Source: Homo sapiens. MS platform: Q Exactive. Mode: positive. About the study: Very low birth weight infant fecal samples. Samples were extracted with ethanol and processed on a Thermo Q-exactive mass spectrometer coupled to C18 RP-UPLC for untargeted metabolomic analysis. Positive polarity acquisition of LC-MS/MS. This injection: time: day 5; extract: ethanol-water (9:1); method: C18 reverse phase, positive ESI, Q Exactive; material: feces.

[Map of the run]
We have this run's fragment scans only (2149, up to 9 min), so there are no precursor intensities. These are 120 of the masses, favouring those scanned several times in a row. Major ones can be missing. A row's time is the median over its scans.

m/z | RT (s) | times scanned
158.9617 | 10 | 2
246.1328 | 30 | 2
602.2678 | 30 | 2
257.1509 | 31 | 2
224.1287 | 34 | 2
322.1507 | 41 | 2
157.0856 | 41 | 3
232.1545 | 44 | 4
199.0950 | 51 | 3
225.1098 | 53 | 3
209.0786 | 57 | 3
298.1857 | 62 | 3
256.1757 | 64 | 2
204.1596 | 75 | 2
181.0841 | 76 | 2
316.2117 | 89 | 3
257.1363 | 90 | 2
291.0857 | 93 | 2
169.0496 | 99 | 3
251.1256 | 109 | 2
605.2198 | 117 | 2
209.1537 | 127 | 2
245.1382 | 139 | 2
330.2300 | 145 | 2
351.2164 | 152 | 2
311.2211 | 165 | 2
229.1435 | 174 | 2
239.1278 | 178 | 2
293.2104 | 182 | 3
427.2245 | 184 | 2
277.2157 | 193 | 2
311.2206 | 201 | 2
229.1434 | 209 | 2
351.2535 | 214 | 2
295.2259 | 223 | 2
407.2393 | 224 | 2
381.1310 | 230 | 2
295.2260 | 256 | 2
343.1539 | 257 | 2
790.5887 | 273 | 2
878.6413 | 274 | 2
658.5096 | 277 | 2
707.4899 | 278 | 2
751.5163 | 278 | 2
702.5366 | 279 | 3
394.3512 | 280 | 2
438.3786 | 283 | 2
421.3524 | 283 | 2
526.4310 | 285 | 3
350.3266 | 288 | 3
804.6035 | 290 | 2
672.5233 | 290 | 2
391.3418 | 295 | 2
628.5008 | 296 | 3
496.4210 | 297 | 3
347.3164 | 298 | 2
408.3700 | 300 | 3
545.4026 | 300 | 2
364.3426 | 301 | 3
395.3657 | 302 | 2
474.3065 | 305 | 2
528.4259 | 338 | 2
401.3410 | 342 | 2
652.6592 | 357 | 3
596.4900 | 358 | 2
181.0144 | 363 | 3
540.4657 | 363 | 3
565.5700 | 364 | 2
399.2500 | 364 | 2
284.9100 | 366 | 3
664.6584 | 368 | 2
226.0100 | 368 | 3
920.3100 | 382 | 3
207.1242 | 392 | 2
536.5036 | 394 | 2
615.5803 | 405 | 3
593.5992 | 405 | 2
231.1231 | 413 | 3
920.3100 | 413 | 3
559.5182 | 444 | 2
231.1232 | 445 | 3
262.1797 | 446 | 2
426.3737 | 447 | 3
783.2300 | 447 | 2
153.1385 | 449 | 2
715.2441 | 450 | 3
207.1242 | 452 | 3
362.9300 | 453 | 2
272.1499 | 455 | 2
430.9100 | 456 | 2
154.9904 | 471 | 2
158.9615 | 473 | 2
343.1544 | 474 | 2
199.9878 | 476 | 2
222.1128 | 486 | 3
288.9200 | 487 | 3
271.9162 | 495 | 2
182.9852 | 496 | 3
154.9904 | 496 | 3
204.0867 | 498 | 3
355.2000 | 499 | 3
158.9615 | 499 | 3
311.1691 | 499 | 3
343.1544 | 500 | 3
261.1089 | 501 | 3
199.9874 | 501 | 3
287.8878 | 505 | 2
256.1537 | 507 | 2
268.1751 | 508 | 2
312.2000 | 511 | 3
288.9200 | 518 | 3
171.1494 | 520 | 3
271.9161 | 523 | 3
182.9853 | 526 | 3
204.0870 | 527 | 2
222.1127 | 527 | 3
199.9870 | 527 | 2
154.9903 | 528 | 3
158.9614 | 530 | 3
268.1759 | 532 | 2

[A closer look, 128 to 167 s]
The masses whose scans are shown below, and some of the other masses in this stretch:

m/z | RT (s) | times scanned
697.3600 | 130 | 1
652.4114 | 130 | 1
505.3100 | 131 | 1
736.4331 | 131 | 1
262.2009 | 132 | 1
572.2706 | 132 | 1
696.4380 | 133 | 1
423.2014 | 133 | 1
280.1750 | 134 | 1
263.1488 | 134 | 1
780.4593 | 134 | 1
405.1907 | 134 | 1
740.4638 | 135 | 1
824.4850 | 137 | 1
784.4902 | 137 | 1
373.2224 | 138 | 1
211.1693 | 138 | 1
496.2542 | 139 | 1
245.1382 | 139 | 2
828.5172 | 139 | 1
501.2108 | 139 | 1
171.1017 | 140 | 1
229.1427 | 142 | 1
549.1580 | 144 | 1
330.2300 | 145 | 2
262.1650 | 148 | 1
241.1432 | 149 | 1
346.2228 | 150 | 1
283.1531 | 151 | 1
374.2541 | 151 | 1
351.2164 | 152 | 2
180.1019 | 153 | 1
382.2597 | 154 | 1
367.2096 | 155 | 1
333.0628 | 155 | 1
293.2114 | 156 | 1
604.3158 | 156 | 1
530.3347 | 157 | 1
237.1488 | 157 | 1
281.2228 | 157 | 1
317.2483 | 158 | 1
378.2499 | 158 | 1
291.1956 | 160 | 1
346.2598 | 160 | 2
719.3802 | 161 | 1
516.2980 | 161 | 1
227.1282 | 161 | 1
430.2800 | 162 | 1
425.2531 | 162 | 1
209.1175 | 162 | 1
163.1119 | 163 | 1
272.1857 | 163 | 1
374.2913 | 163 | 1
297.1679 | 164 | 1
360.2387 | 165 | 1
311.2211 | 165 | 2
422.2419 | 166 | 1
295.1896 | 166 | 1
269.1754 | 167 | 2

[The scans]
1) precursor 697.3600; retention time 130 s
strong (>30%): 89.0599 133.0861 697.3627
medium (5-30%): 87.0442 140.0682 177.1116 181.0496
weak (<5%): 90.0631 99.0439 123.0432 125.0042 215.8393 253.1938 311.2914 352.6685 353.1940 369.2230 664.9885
Likely formula C30H58O16 ([M+Na]+, ion C30H58NaO16+). Another ion of the same compound would help confirm this. Estimated probability 0.91.
Peak assignments:
  87.0442 C4H7O2+
  89.0599 C4H9O2+
  133.0861 C6H13O3+
  177.1116 C8H17O4+
  181.0496 C9H9O4+
  697.3627 precursor

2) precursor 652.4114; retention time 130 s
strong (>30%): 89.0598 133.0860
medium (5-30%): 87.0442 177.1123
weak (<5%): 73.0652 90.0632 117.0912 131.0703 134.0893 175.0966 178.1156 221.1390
Tentative: HO-PEG14-OH (C28H58O15, [M+NH4]+), O(CCOCCOCCOCCO)CCOCCOCCOCCOCCOCCOCCOCCOCCOCCO, or a close isomer.
Peak assignments:
  73.0652 C4H9O+
  87.0442 C4H7O2+
  89.0598 C4H9O2+
  117.0912 C6H13O2+
  131.0703 C6H11O3+
  133.0860 C6H13O3+
  175.0966 C8H15O4+
  177.1123 C8H17O4+
  221.1390 C10H21O5+

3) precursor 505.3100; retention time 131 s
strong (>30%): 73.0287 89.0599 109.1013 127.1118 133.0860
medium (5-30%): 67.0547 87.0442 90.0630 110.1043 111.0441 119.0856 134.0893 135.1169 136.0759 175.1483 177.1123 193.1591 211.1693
Small ions: 135.1169 C10H15+, 119.0856 C9H11+, 109.1013 C8H13+, 89.0599 C4H9O2+, 87.0442 C4H7O2+, 73.0287 C3H5O2+, 67.0547 C5H7+. No confident formula. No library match.

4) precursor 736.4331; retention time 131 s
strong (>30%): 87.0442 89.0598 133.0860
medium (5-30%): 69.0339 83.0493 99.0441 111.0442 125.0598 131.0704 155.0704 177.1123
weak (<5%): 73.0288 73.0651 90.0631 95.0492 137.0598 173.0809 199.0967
Likely formula C32H62O17 ([M+NH4]+, ion C32H66NO17+). Estimated probability 0.88.
Peak assignments:
  69.0339 C4H5O+
  73.0288 C3H5O2+
  83.0493 C5H7O+
  87.0442 C4H7O2+
  89.0598 C4H9O2+
  99.0441 C5H7O2+
  111.0442 C6H7O2+
  125.0598 C7H9O2+
  131.0704 C6H11O3+
  133.0860 C6H13O3+
  155.0704 C8H11O3+
  173.0809 C8H13O4+
  177.1123 C8H17O4+
Chance of each structure for C32H62O17 [M+NH4]+:
  OCCOCCOCCOCCOCCOCCOCCOC1COC2C(OCCOCCOCCOCCOCCOCCO)COC12 (in silico): 0.12
  not listed: 0.88

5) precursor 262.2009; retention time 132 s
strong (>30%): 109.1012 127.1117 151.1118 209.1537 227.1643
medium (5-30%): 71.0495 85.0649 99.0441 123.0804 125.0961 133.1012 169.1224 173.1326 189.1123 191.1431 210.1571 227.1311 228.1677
Likely formula C13H24O4 ([M+NH4]+, ion C13H28NO4+). Estimated probability 0.98.
Peak assignments:
  71.0495 C4H7O+
  85.0649 C5H9O+
  99.0441 C5H7O2+
  109.1012 C8H13+
  123.0804 C8H11O+
  125.0961 C8H13O+
  127.1117 C8H15O+
  133.1012 C10H13+
  151.1118 C10H15O+
  169.1224 C10H17O2+
  173.1326 C13H17+
  189.1123 C9H17O4+
  191.1431 C13H19O+
  209.1537 C13H21O2+
  227.1643 C13H23O3+
Chance of each structure for C13H24O4 [M+NH4]+:
  CC(=O)CCC(O)C1(C)CCC(C(C)(C)O)O1: 0.11
  not listed: 0.89

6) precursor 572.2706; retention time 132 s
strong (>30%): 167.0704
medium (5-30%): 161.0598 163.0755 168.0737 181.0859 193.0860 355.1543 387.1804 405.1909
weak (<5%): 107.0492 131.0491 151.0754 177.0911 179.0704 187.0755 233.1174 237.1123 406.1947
[M+NH4]+ of C27H38O12; a weak lead is Ssioriside, COc1cc(CC(CO)C(COC2OCC(O)C(O)C2O)Cc2cc(OC)c(O)c(OC)c2)cc(OC)c1O or something close to it. Estimated probability 0.69.
Peak assignments:
  151.0754 C9H11O2+
  161.0598 C10H9O2+
  163.0755 C10H11O2+
  167.0704 C9H11O3+
  179.0704 C10H11O3+
  181.0859 C10H13O3+
  193.0860 C11H13O3+
  233.1174 C14H17O3+
  237.1123 C13H17O4+
  405.1909 C22H29O7+

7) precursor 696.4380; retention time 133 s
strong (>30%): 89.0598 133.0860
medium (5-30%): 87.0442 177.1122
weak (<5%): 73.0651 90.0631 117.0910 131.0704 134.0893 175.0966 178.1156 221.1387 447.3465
[M+NH4]+ of C30H62O16, probably HO-PEG15-OH, OCCOCCOCCOCCOCCOCCOCCOCCOCCOCCOCCOCCOCCOCCOCCO. Estimated probability 0.89. Class: Organooxygen compounds.
Peak assignments:
  87.0442 C4H7O2+
  89.0598 C4H9O2+ from *CCOCCO
  133.0860 C6H13O3+ from *CCOCCOCCO
  177.1122 C8H17O4+ from *CCOCCOCCOCCO
Chance of each structure for C30H62O16 [M+NH4]+:
  HO-PEG15-OH, OCCOCCOCCOCCOCCOCCOCCOCCOCCOCCOCCOCCOCCOCCOCCO: 0.89
  not listed: 0.11

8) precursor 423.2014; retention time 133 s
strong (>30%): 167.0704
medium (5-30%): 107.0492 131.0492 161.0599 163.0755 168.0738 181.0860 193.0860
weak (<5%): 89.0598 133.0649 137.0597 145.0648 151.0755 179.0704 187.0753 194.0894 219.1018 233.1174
Tentatively 5,5'-Dimethoxysecoisolariciresinol, COc1cc(CC(CO)C(CO)Cc2cc(OC)c(O)c(OC)c2)cc(OC)c1O (C22H30O8, [M+H]+). Estimated probability 0.56.
Peak assignments:
  89.0598 C4H9O2+
  107.0492 C7H7O+
  131.0492 C9H7O+
  151.0755 C9H11O2+
  161.0599 C10H9O2+
  163.0755 C10H11O2+
  167.0704 C9H11O3+
  181.0860 C10H13O3+
  193.0860 C11H13O3+
Chance of each structure for C22H30O8 [M+H]+:
  5,5'-Dimethoxysecoisolariciresinol, COc1cc(CC(CO)C(CO)Cc2cc(OC)c(O)c(OC)c2)cc(OC)c1O: 0.56
  COc1cc(CC(O)C(O)CC(O)CCc2cc(OC)c(O)c(OC)c2)ccc1O: 0.04
  not listed: 0.40

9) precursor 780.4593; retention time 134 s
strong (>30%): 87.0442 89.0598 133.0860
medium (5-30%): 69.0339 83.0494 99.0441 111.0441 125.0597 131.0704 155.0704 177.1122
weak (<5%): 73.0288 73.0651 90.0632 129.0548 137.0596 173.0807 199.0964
Small ions: 89.0598 C4H9O2+, 87.0442 C4H7O2+. No confident formula. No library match.

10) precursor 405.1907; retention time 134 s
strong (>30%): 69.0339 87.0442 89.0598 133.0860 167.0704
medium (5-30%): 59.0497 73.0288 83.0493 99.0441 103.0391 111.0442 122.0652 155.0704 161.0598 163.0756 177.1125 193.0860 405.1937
Likely formula C22H28O7 ([M+H]+, ion C22H29O7+). Estimated probability 0.88.
Peak assignments:
  59.0497 C3H7O+
  69.0339 C4H5O+
  73.0288 C3H5O2+
  83.0493 C5H7O+
  87.0442 C4H7O2+
  89.0598 C4H9O2+
  99.0441 C5H7O2+
  103.0391 C4H7O3+
  111.0442 C6H7O2+
  133.0860 C6H13O3+
  155.0704 C8H11O3+
  161.0598 C10H9O2+
  163.0756 C10H11O2+
  167.0704 C9H11O3+
  177.1125 C8H17O4+
  193.0860 C11H13O3+
  405.1937 precursor

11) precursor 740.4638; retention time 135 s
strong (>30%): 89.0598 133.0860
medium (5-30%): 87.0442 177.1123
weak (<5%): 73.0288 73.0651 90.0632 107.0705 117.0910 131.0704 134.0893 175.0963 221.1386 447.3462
[M+NH4]+ of C32H66O17, probably HO-PEG16-OH, OCCOCCOCCOCCOCCOCCOCCOCCOCCOCCOCCOCCOCCOCCOCCOCCO. Estimated probability 0.84.
Peak assignments:
  87.0442 C4H7O2+
  89.0598 C4H9O2+ from *CCOCCO
  131.0704 C6H11O3+
  133.0860 C6H13O3+ from *CCOCCOCCO
  177.1123 C8H17O4+ from *CCOCCOCCOCCO
Chance of each structure for C32H66O17 [M+NH4]+:
  HO-PEG16-OH, OCCOCCOCCOCCOCCOCCOCCOCCOCCOCCOCCOCCOCCOCCOCCOCCO: 0.84
  not listed: 0.16

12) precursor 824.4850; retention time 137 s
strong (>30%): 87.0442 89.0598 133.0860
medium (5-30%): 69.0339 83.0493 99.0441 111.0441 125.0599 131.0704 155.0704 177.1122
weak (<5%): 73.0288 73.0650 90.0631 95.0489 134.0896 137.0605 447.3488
Tentative composition C36H74NO19+. Estimated probability 0.59.
Peak assignments:
  69.0339 C4H5O+
  73.0288 C3H5O2+
  83.0493 C5H7O+
  87.0442 C4H7O2+
  89.0598 C4H9O2+
  99.0441 C5H7O2+
  111.0441 C6H7O2+
  125.0599 C7H9O2+
  131.0704 C6H11O3+
  133.0860 C6H13O3+
  155.0704 C8H11O3+
  177.1122 C8H17O4+
Chance of each structure for C36H70O19 [M+NH4]+:
  OCCOCCOCCOCCOCCOCCOCCOCCOC1COC2C(OCCOCCOCCOCCOCCOCCOCCO)COC12 (in silico): 0.09
  OCCOCCOCCOCCOCCOCCOCCOCCOCCOC1COC2C(OCCOCCOCCOCCOCCOCCO)COC12 (in silico): 0.03
  not listed: 0.88

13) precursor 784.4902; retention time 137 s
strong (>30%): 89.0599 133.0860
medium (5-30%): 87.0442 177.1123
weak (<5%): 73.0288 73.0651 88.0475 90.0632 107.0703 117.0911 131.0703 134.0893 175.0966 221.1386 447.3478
[M+NH4]+ of C34H70O18, probably HO-PEG17-OH, OCCOCCOCCOCCOCCOCCOCCOCCOCCOCCOCCOCCOCCOCCOCCOCCOCCO. Estimated probability 0.87. Class: Organooxygen compounds.
Peak assignments:
  87.0442 C4H7O2+
  89.0599 C4H9O2+ from *CCOCCO
  131.0703 C6H11O3+
  133.0860 C6H13O3+ from *CCOCCOCCO
  177.1123 C8H17O4+ from *CCOCCOCCOCCO
Chance of each structure for C34H70O18 [M+NH4]+:
  HO-PEG17-OH, OCCOCCOCCOCCOCCOCCOCCOCCOCCOCCOCCOCCOCCOCCOCCOCCOCCO: 0.87
  not listed: 0.13

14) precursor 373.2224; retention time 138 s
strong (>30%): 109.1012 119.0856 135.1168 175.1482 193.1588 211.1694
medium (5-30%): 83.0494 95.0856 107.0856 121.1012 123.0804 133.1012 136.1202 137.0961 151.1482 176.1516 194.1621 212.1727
Likely formula C19H32O7 ([M+H]+, ion C19H33O7+). Estimated probability 0.98. Class: Fatty Acyls.
Peak assignments:
  83.0494 C5H7O+
  95.0856 C7H11+
  107.0856 C8H11+
  109.1012 C8H13+
  119.0856 C9H11+
  121.1012 C9H13+
  123.0804 C8H11O+
  133.1012 C10H13+
  135.1168 C10H15+
  137.0961 C9H13O+
  151.1482 C11H19+
  175.1482 C13H19+
  193.1588 C13H21O+
  211.1694 C13H23O2+
Chance of each structure for C19H32O7 [M+H]+:
  CC1=CC(=O)CC(C)(C)C1CCC(C)OC1OC(CO)C(O)C(O)C1O: 0.12
  not listed: 0.88

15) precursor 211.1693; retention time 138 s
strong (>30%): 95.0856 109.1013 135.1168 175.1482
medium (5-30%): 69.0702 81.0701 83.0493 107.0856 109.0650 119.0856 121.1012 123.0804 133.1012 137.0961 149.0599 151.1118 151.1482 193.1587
Likely formula C13H22O2 ([M+H]+, ion C13H23O2+). Estimated probability 0.83.
Peak assignments:
  69.0702 C5H9+
  81.0701 C6H9+
  83.0493 C5H7O+
  95.0856 C7H11+
  107.0856 C8H11+
  109.0650 C7H9O+
  109.1013 C8H13+
  121.1012 C9H13+
  123.0804 C8H11O+
  133.1012 C10H13+
  135.1168 C10H15+
  137.0961 C9H13O+
  151.1118 C10H15O+
  151.1482 C11H19+
  175.1482 C13H19+
  193.1587 C13H21O+

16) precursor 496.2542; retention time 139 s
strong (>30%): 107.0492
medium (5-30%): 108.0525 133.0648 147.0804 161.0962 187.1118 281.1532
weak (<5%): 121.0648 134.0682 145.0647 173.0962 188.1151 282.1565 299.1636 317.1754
[M+NH4]+ of C25H34O9; a weak lead is OCC1OC(OC(CCc2ccc(O)cc2)CC(O)CCc2ccc(O)cc2)C(O)C(O)C1O or something close to it. Estimated probability 0.52.
Peak assignments:
  107.0492 C7H7O+
  133.0648 C9H9O+
  147.0804 C10H11O+
  161.0962 C11H13O+
  187.1118 C13H15O+

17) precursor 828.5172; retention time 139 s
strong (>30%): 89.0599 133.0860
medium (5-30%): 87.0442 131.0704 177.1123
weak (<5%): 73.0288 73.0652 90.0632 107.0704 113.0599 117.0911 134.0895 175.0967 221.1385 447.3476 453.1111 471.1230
[M+NH4]+ of C36H74O19, probably OCCOCCOCCOCCOCCOCCOCCOCCOCCOCCOCCOCCOCCOCCOCCOCCOCCOCCO. Estimated probability 0.70. Class: Organooxygen compounds.
Peak assignments:
  87.0442 C4H7O2+
  89.0599 C4H9O2+ from *CCOCCO
  131.0704 C6H11O3+
  133.0860 C6H13O3+ from *CCOCCOCCO
  177.1123 C8H17O4+ from *CCOCCOCCOCCO
Chance of each structure for C36H74O19 [M+NH4]+:
  OCCOCCOCCOCCOCCOCCOCCOCCOCCOCCOCCOCCOCCOCCOCCOCCOCCOCCO: 0.70
  not listed: 0.30

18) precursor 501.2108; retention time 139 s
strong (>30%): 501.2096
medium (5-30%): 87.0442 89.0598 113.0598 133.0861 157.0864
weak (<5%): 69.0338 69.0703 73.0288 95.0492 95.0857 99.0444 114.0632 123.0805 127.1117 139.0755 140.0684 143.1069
Comes out with scan 16, and the two masses fit one molecule, C25H34O9, as [M+NH4]+ there and [M+Na]+ here. So this ion is probably C25H34NaO9+.
Peak assignments:
  69.0338 C4H5O+
  69.0703 C5H9+
  73.0288 C3H5O2+
  87.0442 C4H7O2+
  89.0598 C4H9O2+
  95.0492 C6H7O+
  95.0857 C7H11+
  99.0444 C5H7O2+
  113.0598 C6H9O2+
  123.0805 C8H11O+
  127.1117 C8H15O+
  133.0861 C6H13O3+
  139.0755 C8H11O2+
  143.1069 C8H15O2+
  157.0864 C8H13O3+
  501.2096 precursor

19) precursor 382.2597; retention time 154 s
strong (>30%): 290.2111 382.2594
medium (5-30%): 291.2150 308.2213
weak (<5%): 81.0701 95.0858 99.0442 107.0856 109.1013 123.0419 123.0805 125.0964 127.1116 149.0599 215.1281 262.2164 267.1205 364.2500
Tentative composition C21H36NO5+. Estimated probability 0.73.
Peak assignments:
  99.0442 C5H7O2+
  109.1013 C8H13+
  125.0964 C8H13O+
  127.1116 C8H15O+
  149.0599 C9H9O2+
  215.1281 C11H19O4+
  262.2164 C17H28NO+
  290.2111 C18H28NO2+
  308.2213 C18H30NO3+
  364.2500 C21H34NO4+
  382.2594 precursor

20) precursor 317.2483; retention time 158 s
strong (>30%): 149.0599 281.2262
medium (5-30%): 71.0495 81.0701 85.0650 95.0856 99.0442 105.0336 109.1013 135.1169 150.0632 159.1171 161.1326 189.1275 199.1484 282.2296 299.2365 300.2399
Likely formula C21H32O2 ([M+H]+, ion C21H33O2+). Estimated probability 0.93.
Peak assignments:
  71.0495 C4H7O+
  81.0701 C6H9+
  85.0650 C5H9O+
  95.0856 C7H11+
  99.0442 C5H7O2+
  105.0336 C7H5O+
  109.1013 C8H13+
  135.1169 C10H15+
  149.0599 C9H9O2+
  159.1171 C12H15+
  161.1326 C12H17+
  189.1275 C13H17O+
  199.1484 C15H19+
  281.2262 C21H29+
  299.2365 C21H31O+
Chance of each structure for C21H32O2 [M+H]+:
  5beta-pregnan-3,20-dione, CC(=O)C1CCC2C3CCC4CC(=O)CCC4(C)C3CCC12C: 0.29
  not listed: 0.71

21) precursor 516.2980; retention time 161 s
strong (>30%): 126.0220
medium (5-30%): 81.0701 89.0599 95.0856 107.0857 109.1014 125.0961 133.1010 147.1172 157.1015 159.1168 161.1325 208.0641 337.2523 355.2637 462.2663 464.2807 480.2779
Level 3: C26H45NO7S | [M+H]+ | taurohyocholic acid or isomer | CC(CCC(=O)NCCS(=O)(=O)O)C1CCC2C3C(O)C(O)C4CC(O)CCC4(C)C3CCC12C.
Peak assignments:
  81.0701 C6H9+
  95.0856 C7H11+
  107.0857 C8H11+
  109.1014 C8H13+
  126.0220 C2H8NO3S+
  133.1010 C10H13+
  147.1172 C11H15+
  157.1015 C12H13+
  159.1168 C12H15+
  161.1325 C12H17+
  208.0641 C7H14NO4S+
  337.2523 C24H33O+
  355.2637 C24H35O2+

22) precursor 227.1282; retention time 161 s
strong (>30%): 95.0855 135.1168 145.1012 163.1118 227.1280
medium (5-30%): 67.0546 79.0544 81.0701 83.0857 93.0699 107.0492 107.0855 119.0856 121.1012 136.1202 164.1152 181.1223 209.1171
Level 3: related to the [M+H]+ ion of Dodecanedioic acid, O=C(O)CCCCCCCCCCC(=O)O, with -H4 (-4.0313 Da). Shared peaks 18, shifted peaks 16. Likely C12H18O4, observed as [M+H]+. Treat the relationship as a lead only.
Peak assignments:
  67.0546 C5H7+
  79.0544 C6H7+
  81.0701 C6H9+
  83.0857 C6H11+
  93.0699 C7H9+
  95.0855 C7H11+
  107.0492 C7H7O+
  107.0855 C8H11+
  119.0856 C9H11+
  121.1012 C9H13+
  135.1168 C10H15+
  145.1012 C11H13+
  163.1118 C11H15O+
  181.1223 C11H17O2+
  209.1171 C12H17O3+
  227.1280 precursor

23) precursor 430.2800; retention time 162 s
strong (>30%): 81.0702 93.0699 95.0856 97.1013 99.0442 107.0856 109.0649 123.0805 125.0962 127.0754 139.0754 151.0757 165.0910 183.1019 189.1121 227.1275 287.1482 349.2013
Likely formula C22H36O7 ([M+NH4]+, ion C22H40NO7+). Estimated probability 0.89.
Peak assignments:
  81.0702 C6H9+
  93.0699 C7H9+
  95.0856 C7H11+
  97.1013 C7H13+
  99.0442 C5H7O2+
  107.0856 C8H11+
  109.0649 C7H9O+
  123.0805 C8H11O+
  125.0962 C8H13O+
  127.0754 C7H11O2+
  139.0754 C8H11O2+
  151.0757 C9H11O2+
  165.0910 C10H13O2+
  183.1019 C10H15O3+
  189.1121 C9H17O4+
  227.1275 C12H19O4+
  287.1482 C14H23O6+
  349.2013 C20H29O5+

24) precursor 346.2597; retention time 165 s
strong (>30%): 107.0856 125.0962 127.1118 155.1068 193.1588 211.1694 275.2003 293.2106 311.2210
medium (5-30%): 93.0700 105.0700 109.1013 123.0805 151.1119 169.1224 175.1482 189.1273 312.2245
Likely formula C18H32O5 ([M+NH4]+, ion C18H36NO5+). Estimated probability 0.92.
Peak assignments:
  93.0700 C7H9+
  105.0700 C8H9+
  107.0856 C8H11+
  109.1013 C8H13+
  123.0805 C8H11O+
  125.0962 C8H13O+
  127.1118 C8H15O+
  151.1119 C10H15O+
  155.1068 C9H15O2+
  169.1224 C10H17O2+
  175.1482 C13H19+
  189.1273 C13H17O+
  211.1694 C13H23O2+
  275.2003 C18H27O2+
  293.2106 C18H29O3+
  311.2210 C18H31O4+

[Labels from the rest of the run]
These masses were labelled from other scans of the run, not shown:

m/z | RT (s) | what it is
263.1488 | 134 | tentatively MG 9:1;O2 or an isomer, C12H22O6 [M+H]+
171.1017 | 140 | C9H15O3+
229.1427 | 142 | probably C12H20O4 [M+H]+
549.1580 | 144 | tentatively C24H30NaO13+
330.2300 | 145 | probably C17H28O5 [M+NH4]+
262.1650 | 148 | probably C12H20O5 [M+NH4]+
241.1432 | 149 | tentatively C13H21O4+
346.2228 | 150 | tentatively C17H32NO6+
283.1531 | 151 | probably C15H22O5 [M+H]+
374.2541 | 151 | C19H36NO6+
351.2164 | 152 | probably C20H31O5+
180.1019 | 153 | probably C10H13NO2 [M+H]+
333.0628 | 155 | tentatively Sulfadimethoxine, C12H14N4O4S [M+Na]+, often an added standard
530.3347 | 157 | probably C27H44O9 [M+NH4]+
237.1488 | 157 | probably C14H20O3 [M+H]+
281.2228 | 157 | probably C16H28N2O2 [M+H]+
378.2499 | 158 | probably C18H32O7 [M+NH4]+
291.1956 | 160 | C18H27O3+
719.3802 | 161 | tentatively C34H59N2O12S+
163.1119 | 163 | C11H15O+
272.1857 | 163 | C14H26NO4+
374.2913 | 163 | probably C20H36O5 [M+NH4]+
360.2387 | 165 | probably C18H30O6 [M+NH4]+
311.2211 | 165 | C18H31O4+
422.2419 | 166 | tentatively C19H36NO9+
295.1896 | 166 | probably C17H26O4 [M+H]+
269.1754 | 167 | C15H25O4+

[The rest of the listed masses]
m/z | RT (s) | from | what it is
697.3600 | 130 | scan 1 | probably C30H58O16 [M+Na]+
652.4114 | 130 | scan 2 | tentatively HO-PEG14-OH or an isomer, C28H58O15 [M+NH4]+, usually a lab contaminant
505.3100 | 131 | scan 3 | unknown
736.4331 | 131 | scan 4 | probably C32H62O17 [M+NH4]+, in a PEG-type series, so probably a contaminant
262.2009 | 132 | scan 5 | probably C13H24O4 [M+NH4]+
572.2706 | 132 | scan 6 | tentatively Ssioriside or an isomer, C27H38O12 [M+NH4]+
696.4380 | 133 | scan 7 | likely HO-PEG15-OH, C30H62O16 [M+NH4]+, usually a lab contaminant
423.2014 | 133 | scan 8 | tentatively 5,5'-Dimethoxysecoisolariciresinol, C22H30O8 [M+H]+
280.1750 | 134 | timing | probably [M+NH4]+ of the molecule that gives 263.1488 (tentatively MG 9:1;O2 or an isomer)
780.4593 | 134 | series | probably a PEG-type polymer or detergent, in a series with steps of C2H4O
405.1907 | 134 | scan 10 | probably C22H28O7 [M+H]+
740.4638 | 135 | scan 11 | likely HO-PEG16-OH, C32H66O17 [M+NH4]+, usually a lab contaminant
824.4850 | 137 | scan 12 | tentatively C36H74NO19+, in a PEG-type series, so probably a contaminant
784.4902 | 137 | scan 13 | likely HO-PEG17-OH, C34H70O18 [M+NH4]+, usually a lab contaminant
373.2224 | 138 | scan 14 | probably C19H32O7 [M+H]+
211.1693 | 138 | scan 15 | probably C13H22O2 [M+H]+
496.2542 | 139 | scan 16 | tentatively OCC1OC(OC(CCc2ccc(O)cc2)CC(O)CCc2ccc(O)cc2)C(O)C(O)C1O or an isomer, C25H34O9 [M+NH4]+
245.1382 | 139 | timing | probably [M+H-H2O]+ of the molecule that gives 263.1488 (tentatively MG 9:1;O2 or an isomer)
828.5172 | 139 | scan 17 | likely OCCOCCOCCOCCOCCOCCOCCOCCOCCOCCOCCOCCOCCOCCOCCOCCOCCOCCO, C36H74O19 [M+NH4]+, usually a lab contaminant
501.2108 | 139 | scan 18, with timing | probably [M+Na]+ of the molecule that gives 496.2542 (C25H34O9)
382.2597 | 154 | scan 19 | tentatively C21H36NO5+
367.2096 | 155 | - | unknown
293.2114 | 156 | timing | probably [M+H-2H2O]+ of the molecule that gives 346.2598 (C18H32O5)
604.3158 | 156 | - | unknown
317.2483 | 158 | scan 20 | probably C21H32O2 [M+H]+
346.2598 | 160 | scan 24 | probably C18H32O5 [M+NH4]+
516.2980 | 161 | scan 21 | tentatively taurohyocholic acid or an isomer, C26H45NO7S [M+H]+
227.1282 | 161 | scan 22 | probably C12H18O4 [M+H]+
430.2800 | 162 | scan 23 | probably C22H36O7 [M+NH4]+
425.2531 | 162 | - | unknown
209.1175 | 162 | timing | probably [M+H-H2O]+ of the molecule that gives 227.1282 (C12H18O4)
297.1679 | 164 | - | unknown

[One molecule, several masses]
- At 134 s, 3 masses probably come from one molecule, tentatively MG 9:1;O2 or an isomer (C12H22O6): 263.1488 [M+H]+, 280.1750 [M+NH4]+ and 245.1382 [M+H-H2O]+.
- At 139 s, 2 masses probably come from one molecule, tentatively OCC1OC(OC(CCc2ccc(O)cc2)CC(O)CCc2ccc(O)cc2)C(O)C(O)C1O or an isomer (C25H34O9): 496.2542 [M+NH4]+ and 501.2108 [M+Na]+.
- At 160 s, 2 masses probably come from one molecule, C18H32O5: 346.2598 [M+NH4]+ and 293.2114 [M+H-2H2O]+.
- At 161 s, 2 masses probably come from one molecule, C12H18O4: 227.1282 [M+H]+ and 209.1175 [M+H-H2O]+.